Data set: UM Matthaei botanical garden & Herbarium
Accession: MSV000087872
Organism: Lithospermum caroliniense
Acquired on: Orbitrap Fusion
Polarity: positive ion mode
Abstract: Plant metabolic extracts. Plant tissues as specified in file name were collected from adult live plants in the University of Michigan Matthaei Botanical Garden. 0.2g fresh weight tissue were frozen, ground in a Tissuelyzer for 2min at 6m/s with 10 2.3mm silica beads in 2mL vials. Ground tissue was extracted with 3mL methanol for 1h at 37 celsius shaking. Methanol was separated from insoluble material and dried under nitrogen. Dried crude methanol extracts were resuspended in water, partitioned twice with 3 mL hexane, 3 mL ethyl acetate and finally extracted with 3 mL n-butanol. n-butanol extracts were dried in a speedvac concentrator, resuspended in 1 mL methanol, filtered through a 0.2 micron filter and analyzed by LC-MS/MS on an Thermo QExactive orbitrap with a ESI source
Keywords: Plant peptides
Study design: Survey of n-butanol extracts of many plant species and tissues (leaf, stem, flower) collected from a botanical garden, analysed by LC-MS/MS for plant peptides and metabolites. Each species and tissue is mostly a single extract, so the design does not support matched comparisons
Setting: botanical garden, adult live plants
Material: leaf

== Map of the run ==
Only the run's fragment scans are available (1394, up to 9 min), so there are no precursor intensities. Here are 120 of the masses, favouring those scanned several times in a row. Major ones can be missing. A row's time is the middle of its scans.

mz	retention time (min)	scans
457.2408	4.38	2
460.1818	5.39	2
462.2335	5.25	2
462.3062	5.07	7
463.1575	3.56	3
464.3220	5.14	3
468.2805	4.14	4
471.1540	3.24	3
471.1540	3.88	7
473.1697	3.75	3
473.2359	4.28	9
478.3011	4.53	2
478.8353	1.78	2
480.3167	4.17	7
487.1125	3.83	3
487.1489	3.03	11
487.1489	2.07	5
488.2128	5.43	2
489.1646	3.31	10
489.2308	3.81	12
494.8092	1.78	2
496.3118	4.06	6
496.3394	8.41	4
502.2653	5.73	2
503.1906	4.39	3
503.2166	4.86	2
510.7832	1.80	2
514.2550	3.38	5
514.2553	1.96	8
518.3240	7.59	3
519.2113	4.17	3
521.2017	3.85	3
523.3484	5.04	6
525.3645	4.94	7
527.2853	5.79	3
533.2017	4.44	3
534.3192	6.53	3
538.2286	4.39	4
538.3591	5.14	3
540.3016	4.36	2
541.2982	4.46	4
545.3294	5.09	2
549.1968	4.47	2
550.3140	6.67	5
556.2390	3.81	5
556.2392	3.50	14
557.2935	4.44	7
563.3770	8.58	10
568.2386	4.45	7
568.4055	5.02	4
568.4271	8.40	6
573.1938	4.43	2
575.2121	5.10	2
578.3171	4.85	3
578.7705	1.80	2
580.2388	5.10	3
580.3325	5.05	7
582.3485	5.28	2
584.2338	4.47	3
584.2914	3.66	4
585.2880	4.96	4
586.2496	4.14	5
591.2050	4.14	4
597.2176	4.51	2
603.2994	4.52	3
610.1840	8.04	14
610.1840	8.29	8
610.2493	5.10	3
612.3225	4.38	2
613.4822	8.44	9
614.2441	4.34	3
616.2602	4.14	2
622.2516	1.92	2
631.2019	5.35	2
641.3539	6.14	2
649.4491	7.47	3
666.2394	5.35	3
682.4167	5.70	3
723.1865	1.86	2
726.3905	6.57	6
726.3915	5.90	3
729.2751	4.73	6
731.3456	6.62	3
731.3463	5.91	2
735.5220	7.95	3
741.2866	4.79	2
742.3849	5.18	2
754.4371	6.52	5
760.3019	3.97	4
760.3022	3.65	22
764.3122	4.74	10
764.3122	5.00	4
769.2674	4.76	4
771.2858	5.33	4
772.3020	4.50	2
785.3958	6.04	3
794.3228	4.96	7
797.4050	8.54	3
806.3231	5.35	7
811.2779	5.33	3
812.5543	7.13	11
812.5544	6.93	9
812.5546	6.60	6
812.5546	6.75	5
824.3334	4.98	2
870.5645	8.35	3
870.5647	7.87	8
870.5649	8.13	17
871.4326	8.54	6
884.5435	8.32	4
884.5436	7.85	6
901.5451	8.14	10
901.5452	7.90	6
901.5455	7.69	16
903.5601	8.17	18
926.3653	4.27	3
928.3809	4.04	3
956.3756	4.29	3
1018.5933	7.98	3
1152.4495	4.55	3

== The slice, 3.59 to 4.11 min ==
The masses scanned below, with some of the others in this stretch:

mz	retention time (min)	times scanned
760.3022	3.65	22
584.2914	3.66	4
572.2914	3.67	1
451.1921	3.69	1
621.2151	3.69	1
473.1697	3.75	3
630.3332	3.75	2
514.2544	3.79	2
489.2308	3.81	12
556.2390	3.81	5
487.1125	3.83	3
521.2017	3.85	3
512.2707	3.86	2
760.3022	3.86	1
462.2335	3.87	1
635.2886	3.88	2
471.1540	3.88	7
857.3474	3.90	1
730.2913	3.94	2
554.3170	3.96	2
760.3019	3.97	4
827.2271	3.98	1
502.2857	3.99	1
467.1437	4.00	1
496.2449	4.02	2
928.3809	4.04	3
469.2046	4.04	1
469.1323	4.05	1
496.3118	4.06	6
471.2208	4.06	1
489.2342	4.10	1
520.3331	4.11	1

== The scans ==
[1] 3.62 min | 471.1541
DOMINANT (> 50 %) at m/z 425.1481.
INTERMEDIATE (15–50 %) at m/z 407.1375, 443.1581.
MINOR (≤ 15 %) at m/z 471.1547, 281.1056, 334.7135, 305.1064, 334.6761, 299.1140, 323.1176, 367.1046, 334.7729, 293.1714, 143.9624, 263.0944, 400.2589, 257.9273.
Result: C19H27N4O8S+; most likely C19H26N4O8S as [M+H]+. No structure assigned. Likely class: Carboxylic acids and derivatives. This scan alone may not settle the call.
Candidates for C19H26N4O8S [M+H]+, with the chance of each: NC(CCC(=O)NC(CSC(=O)NCCc1ccc(O)cc1)C(=O)NCC(=O)O)C(=O)O (in silico) 0.13; other 0.87
Peaks: 281.1056: C11H21O6S+; 299.1140: C15H15N4O3+; 305.1064: C14H17N4O2S+; 323.1176: C14H19N4O3S+; 407.1375: C18H23N4O5S+; 425.1481: C18H25N4O6S+; 471.1547: C19H27N4O8S+ precursor

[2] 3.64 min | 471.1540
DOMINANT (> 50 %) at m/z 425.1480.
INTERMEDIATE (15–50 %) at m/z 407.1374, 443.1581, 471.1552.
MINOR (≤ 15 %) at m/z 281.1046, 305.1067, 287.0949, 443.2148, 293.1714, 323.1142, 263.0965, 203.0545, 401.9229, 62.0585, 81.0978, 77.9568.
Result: C19H27N4O8S+; most likely C19H26N4O8S as [M+H]+. No structure assigned. Likely class: Carboxylic acids and derivatives. This scan alone may not settle the call.
Candidates for C19H26N4O8S [M+H]+, with the chance of each: NC(CCC(=O)NC(CSC(=O)NCCc1ccc(O)cc1)C(=O)NCC(=O)O)C(=O)O (in silico) 0.13; other 0.87
Peaks: 287.0949: C13H19O5S+; 305.1067: C14H17N4O2S+; 407.1374: C18H23N4O5S+; 425.1480: C18H25N4O6S+; 471.1552: C19H27N4O8S+ precursor

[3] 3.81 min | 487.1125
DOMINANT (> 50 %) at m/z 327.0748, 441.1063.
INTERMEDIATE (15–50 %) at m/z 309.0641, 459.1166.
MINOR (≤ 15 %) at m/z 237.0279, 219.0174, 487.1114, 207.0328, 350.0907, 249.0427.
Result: Reads as metal adduct ion.

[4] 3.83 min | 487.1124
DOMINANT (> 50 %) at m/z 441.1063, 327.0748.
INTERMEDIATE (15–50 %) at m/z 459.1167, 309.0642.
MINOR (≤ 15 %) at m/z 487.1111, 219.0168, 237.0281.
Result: Reads as metal adduct ion.

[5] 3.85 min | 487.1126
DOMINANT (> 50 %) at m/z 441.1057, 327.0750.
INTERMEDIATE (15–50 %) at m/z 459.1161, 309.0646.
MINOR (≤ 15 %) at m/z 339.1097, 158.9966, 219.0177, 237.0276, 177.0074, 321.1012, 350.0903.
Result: Reads as metal adduct ion.

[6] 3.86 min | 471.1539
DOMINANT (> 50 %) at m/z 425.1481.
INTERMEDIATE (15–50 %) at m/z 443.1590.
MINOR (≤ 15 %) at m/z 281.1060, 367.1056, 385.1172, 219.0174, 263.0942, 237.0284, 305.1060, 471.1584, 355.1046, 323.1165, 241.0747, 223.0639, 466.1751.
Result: C19H27N4O8S+; most likely C19H26N4O8S as [M+H]+. No structure assigned. Likely class: Carboxylic acids and derivatives. This scan alone may not settle the call.
Candidates for C19H26N4O8S [M+H]+, with the chance of each: NC(CCC(=O)NC(CSC(=O)NCCc1ccc(O)cc1)C(=O)NCC(=O)O)C(=O)O (in silico) 0.13; other 0.87
Peaks: 237.0284: C5H9N4O5S+; 263.0942: C11H19O5S+; 385.1172: C15H21N4O6S+; 425.1481: C18H25N4O6S+; 443.1590: C18H27N4O7S+; 471.1584: C19H27N4O8S+ precursor

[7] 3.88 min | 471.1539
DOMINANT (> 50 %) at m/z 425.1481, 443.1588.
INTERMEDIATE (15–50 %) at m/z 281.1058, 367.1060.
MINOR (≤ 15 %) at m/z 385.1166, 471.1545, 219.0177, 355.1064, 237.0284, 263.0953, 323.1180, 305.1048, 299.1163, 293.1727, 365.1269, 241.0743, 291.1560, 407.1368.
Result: Losses from the precursor: CO to 443.1588, CH2O2 to 425.1481. Candidate ion formulas, none certain: C19H27N4O8S+, score 0.32. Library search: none.

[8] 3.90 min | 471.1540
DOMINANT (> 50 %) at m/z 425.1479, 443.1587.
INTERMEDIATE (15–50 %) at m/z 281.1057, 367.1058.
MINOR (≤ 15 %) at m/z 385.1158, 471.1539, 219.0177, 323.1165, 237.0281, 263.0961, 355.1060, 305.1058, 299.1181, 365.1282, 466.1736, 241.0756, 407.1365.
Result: Losses from the precursor: CO to 443.1587, CH2O2 to 425.1479. No confident formula. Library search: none.

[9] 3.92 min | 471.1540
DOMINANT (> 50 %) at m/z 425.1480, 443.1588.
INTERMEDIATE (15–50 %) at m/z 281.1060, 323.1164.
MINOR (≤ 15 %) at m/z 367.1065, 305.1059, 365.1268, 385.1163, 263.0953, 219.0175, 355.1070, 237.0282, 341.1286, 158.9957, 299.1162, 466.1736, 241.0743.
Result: Losses from the precursor: CO to 443.1588, CH2O2 to 425.1480. Candidate ion formulas, none certain: C19H27N4O8S+, score 0.33. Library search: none.

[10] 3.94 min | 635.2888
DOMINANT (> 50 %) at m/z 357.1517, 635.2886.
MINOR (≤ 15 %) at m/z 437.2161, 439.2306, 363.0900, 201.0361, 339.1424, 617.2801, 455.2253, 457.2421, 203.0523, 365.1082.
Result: C32H37F2N8O4+ fits the precursor's mass; [M+H]+ of C32H36F2N8O4. Structure not assigned.
Peaks: 339.1424: C19H17F2N4+; 363.0900: C16H13F2N4O4+; 439.2306: C25H29F2N4O+; 617.2801: C32H35F2N8O3+; 635.2886: C32H37F2N8O4+ precursor

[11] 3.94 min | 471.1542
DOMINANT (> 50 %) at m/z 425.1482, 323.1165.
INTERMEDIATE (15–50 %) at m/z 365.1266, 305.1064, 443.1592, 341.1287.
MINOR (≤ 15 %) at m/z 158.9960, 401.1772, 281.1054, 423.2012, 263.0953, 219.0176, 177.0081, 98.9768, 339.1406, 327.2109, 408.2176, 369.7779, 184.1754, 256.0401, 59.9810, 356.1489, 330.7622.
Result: Losses from the precursor: CO to 443.1592, CH2O2 to 425.1482. Candidate ion formulas, none certain: C19H27N4O8S+, score 0.34. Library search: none.

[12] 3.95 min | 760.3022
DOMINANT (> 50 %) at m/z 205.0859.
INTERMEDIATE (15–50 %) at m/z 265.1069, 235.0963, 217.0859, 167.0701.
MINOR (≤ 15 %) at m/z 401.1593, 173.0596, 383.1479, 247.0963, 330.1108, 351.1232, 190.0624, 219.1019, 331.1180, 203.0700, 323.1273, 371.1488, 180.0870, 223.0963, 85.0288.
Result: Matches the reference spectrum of Eleutheroside E. Formula C34H46O18, ion [M+NH4]+, structure c1c(C2OCC3C(c4cc(OC)c(OC5OC(CO)C(O)C(O)C5O)c(OC)c4)OCC23)cc(OC)c(OC2OC(CO)C(O)C(O)C2O)c1OC. No standard was run, so an isomer is possible. Belongs to Lignan glycosides.
Peaks: 167.0701: C9H11O3+; 173.0596: C11H9O2+; 203.0700: C12H11O3+; 205.0859: C12H13O3+; 217.0859: C13H13O3+; 219.1019: C13H15O3+; 235.0963: C13H15O4+; 247.0963: C14H15O4+; 265.1069: C14H17O5+; 323.1273: C20H19O4+; 331.1180: C18H19O6+; 351.1232: C21H19O5+; 371.1488: C21H23O6+; 383.1479: C22H23O6+; 401.1593: C22H25O7+

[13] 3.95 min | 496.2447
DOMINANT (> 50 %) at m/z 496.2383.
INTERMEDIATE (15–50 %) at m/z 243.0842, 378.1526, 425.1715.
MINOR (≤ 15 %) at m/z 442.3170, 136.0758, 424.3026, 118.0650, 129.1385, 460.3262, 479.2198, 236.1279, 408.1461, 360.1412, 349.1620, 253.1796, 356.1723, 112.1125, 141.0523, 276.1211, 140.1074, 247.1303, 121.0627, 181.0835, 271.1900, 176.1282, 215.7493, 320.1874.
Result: Small ions: 140.1074 C8H14NO+, 136.0758 C8H10NO+, 129.1385 C7H17N2+, 118.0650 C8H8N+, 112.1125 C7H14N+. No confident formula. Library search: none.

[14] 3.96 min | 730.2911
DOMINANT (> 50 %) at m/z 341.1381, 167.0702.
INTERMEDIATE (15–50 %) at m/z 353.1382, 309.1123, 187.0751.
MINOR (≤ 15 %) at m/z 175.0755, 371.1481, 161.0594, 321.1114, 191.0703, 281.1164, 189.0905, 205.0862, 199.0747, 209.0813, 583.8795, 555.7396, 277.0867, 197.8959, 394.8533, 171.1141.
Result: [M+NH4]+ of C33H44O17; a weak lead is COc1cc(C2Oc3c(OC)cc(C=CCOC4OC(CO)C(O)C(O)C4O)cc3C2CO)cc(OC)c1OC1OC(CO)C(O)C(O)C1O or something close to it. Likely class: 2-arylbenzofuran flavonoids.
Candidates for C33H44O17 [M+NH4]+, with the chance of each: COc1cc(C2Oc3c(OC)cc(C=CCOC4OC(CO)C(O)C(O)C4O)cc3C2CO)cc(OC)c1OC1OC(CO)C(O)C(O)C1O 0.24; other 0.76
Peaks: 161.0594: C10H9O2+; 167.0702: C9H11O3+; 175.0755: C11H11O2+; 187.0751: C12H11O2+; 189.0905: C12H13O2+; 191.0703: C11H11O3+; 199.0747: C13H11O2+; 205.0862: C12H13O3+; 281.1164: C18H17O3+; 309.1123: C19H17O4+; 321.1114: C20H17O4+; 341.1381: C20H21O5+; 353.1382: C21H21O5+; 371.1481: C21H23O6+

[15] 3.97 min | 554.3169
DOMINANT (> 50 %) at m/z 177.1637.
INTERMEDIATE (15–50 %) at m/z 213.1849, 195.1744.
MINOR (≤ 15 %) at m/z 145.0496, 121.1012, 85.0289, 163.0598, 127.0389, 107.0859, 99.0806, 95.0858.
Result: C25H48NO12+; most likely C25H44O12 as [M+NH4]+. No structure assigned.
Peaks: 85.0289: C4H5O2+; 121.1012: C9H13+; 145.0496: C6H9O4+; 177.1637: C13H21+; 195.1744: C13H23O+; 213.1849: C13H25O2+

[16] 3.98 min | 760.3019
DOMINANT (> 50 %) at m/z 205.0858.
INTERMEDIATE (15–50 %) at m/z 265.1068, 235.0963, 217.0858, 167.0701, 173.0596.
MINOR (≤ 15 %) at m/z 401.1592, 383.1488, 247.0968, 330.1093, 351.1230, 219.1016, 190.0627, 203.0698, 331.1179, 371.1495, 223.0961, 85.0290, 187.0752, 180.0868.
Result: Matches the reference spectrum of Eleutheroside E. Formula C34H46O18, ion [M+NH4]+, structure O1CC2C(c3cc(OC)c(OC4OC(CO)C(O)C(O)C4O)c(OC)c3)OCC2C1c1cc(OC)c(OC2OC(CO)C(O)C(O)C2O)c(OC)c1. A positional isomer or stereoisomer could give the same spectrum. Belongs to Lignans, neolignans and related compounds / Lignan glycosides.
Peaks: 167.0701: C9H11O3+; 173.0596: C11H9O2+; 203.0698: C12H11O3+; 205.0858: C12H13O3+; 217.0858: C13H13O3+; 219.1016: C13H15O3+; 235.0963: C13H15O4+; 247.0968: C14H15O4+; 265.1068: C14H17O5+; 331.1179: C18H19O6+; 351.1230: C21H19O5+; 371.1495: C21H23O6+; 383.1488: C22H23O6+; 401.1592: C22H25O7+

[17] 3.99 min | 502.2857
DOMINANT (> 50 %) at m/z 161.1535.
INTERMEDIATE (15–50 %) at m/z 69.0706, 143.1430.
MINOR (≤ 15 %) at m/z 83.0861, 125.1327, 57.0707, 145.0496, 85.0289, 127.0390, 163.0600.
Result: C21H44NO12+; most likely C21H40O12 as [M+NH4]+. No structure assigned. Likely class: Fatty Acyls.
Peaks: 57.0707: C4H9+; 69.0706: C5H9+; 83.0861: C6H11+; 85.0289: C4H5O2+; 125.1327: C9H17+; 143.1430: C9H19O+; 145.0496: C6H9O4+; 161.1535: C9H21O2+

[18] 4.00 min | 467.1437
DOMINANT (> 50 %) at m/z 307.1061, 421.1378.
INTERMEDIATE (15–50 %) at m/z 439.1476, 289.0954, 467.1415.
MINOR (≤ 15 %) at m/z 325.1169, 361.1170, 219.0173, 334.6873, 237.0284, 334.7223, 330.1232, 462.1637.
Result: Reads as metal adduct ion.

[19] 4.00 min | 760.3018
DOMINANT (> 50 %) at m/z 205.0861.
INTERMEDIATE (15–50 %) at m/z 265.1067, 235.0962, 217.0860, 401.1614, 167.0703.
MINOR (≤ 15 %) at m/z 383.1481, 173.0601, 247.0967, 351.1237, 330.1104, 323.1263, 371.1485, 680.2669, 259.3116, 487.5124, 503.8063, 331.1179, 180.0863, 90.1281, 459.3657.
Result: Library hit: Eleutheroside E; C34H46O18; [M+NH4]+; C1(O)C(Oc2c(OC)cc(C3OCC4C(c5cc(OC)c(OC6OC(CO)C(O)C(O)C6O)c(OC)c5)OCC34)cc2OC)OC(CO)C(O)C1O. Stereochemistry is not determined. Compound class: Lignans, neolignans and related compounds / Lignan glycosides.
Peaks: 167.0703: C9H11O3+; 173.0601: C11H9O2+; 205.0861: C12H13O3+; 217.0860: C13H13O3+; 235.0962: C13H15O4+; 247.0967: C14H15O4+; 265.1067: C14H17O5+; 331.1179: C18H19O6+; 351.1237: C21H19O5+; 371.1485: C21H23O6+; 383.1481: C22H23O6+; 401.1614: C25H23NO4+•

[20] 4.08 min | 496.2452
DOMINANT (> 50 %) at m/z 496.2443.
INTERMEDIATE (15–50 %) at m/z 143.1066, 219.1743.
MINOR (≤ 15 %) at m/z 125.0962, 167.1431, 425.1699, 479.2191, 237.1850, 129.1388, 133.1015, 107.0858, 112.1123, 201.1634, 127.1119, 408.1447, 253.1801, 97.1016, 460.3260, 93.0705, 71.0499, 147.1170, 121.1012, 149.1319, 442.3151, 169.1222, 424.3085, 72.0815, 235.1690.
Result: C27H34N3O6+; most likely C27H33N3O6 as [M+H]+. No structure assigned. This scan alone may not settle the call.
Candidates for C27H33N3O6 [M+H]+, with the chance of each: COc1ccc2cc1Oc1cc(cc(OC)c1O)C=CC(=O)NCCCCNCCCNC(=O)C=C2 0.09; COc1cc2cc(OC)c1C=CC(=O)NCCCCNCCCNC(=O)C=Cc1ccc(O)c(c1)O2 0.07; COc1c2ccc(c1OC)Oc1cc(ccc1O)C=CC(=O)NCCCNCCCCNC(=O)C=C2 0.06; other 0.78
Peaks: 71.0499: C4H7O+; 93.0705: C7H9+; 97.1016: C7H13+; 107.0858: C8H11+; 112.1123: C7H14N+; 121.1012: C9H13+; 125.0962: C8H13O+; 127.1119: C8H15O+; 129.1388: C7H17N2+; 133.1015: C10H13+; 143.1066: C8H15O2+; 147.1170: C11H15+; 149.1319: C11H17+; 167.1431: C11H19O+; 201.1634: C15H21+; 219.1743: C15H23O+; 237.1850: C15H25O2+; 253.1801: C15H25O3+; 408.1447: C23H22NO6+; 425.1699: C23H25N2O6+; 479.2191: C27H31N2O6+; 496.2443: C27H34N3O6+ precursor

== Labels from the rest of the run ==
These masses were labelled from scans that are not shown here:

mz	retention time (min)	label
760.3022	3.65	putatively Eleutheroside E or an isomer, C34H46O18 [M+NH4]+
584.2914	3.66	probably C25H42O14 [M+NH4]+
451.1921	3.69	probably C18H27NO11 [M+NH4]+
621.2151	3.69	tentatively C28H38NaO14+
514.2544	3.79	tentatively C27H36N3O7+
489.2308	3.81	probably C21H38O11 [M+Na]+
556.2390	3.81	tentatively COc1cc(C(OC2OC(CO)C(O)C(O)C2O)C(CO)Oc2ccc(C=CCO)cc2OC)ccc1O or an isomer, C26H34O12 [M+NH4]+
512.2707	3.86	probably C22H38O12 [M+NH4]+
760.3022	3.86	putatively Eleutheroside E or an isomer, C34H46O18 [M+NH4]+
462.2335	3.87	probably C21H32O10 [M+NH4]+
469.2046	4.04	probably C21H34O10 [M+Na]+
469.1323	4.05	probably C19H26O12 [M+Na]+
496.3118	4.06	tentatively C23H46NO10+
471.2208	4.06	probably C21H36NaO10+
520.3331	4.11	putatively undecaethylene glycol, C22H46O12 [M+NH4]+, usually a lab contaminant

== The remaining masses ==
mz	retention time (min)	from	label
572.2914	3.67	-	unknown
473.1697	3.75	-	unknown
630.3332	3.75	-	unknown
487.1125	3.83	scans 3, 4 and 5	probably a metal adduct ion
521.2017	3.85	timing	probably [M+H-H2O]+ of the molecule that gives 556.2390 (C26H34O12)
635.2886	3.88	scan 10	probably C32H36F2N8O4 [M+H]+
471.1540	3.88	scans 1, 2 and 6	probably C19H26N4O8S [M+H]+
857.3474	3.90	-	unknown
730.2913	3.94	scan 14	tentatively COc1cc(C2Oc3c(OC)cc(C=CCOC4OC(CO)C(O)C(O)C4O)cc3C2CO)cc(OC)c1OC1OC(CO)C(O)C(O)C1O or an isomer, C33H44O17 [M+NH4]+
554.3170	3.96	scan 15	probably C25H44O12 [M+NH4]+
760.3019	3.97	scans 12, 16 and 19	putatively Eleutheroside E or an isomer, C34H46O18 [M+NH4]+
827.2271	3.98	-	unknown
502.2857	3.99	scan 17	probably C21H40O12 [M+NH4]+
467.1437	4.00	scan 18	probably a metal adduct ion
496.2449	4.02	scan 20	probably C27H33N3O6 [M+H]+
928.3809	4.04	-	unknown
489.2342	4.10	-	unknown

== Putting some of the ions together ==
- At 3.81 min, 2 masses probably come from one molecule, tentatively COc1cc(C(OC2OC(CO)C(O)C(O)C2O)C(CO)Oc2ccc(C=CCO)cc2OC)ccc1O or an isomer (C26H34O12): 556.2390 [M+NH4]+ and 521.2017 [M+H-H2O]+.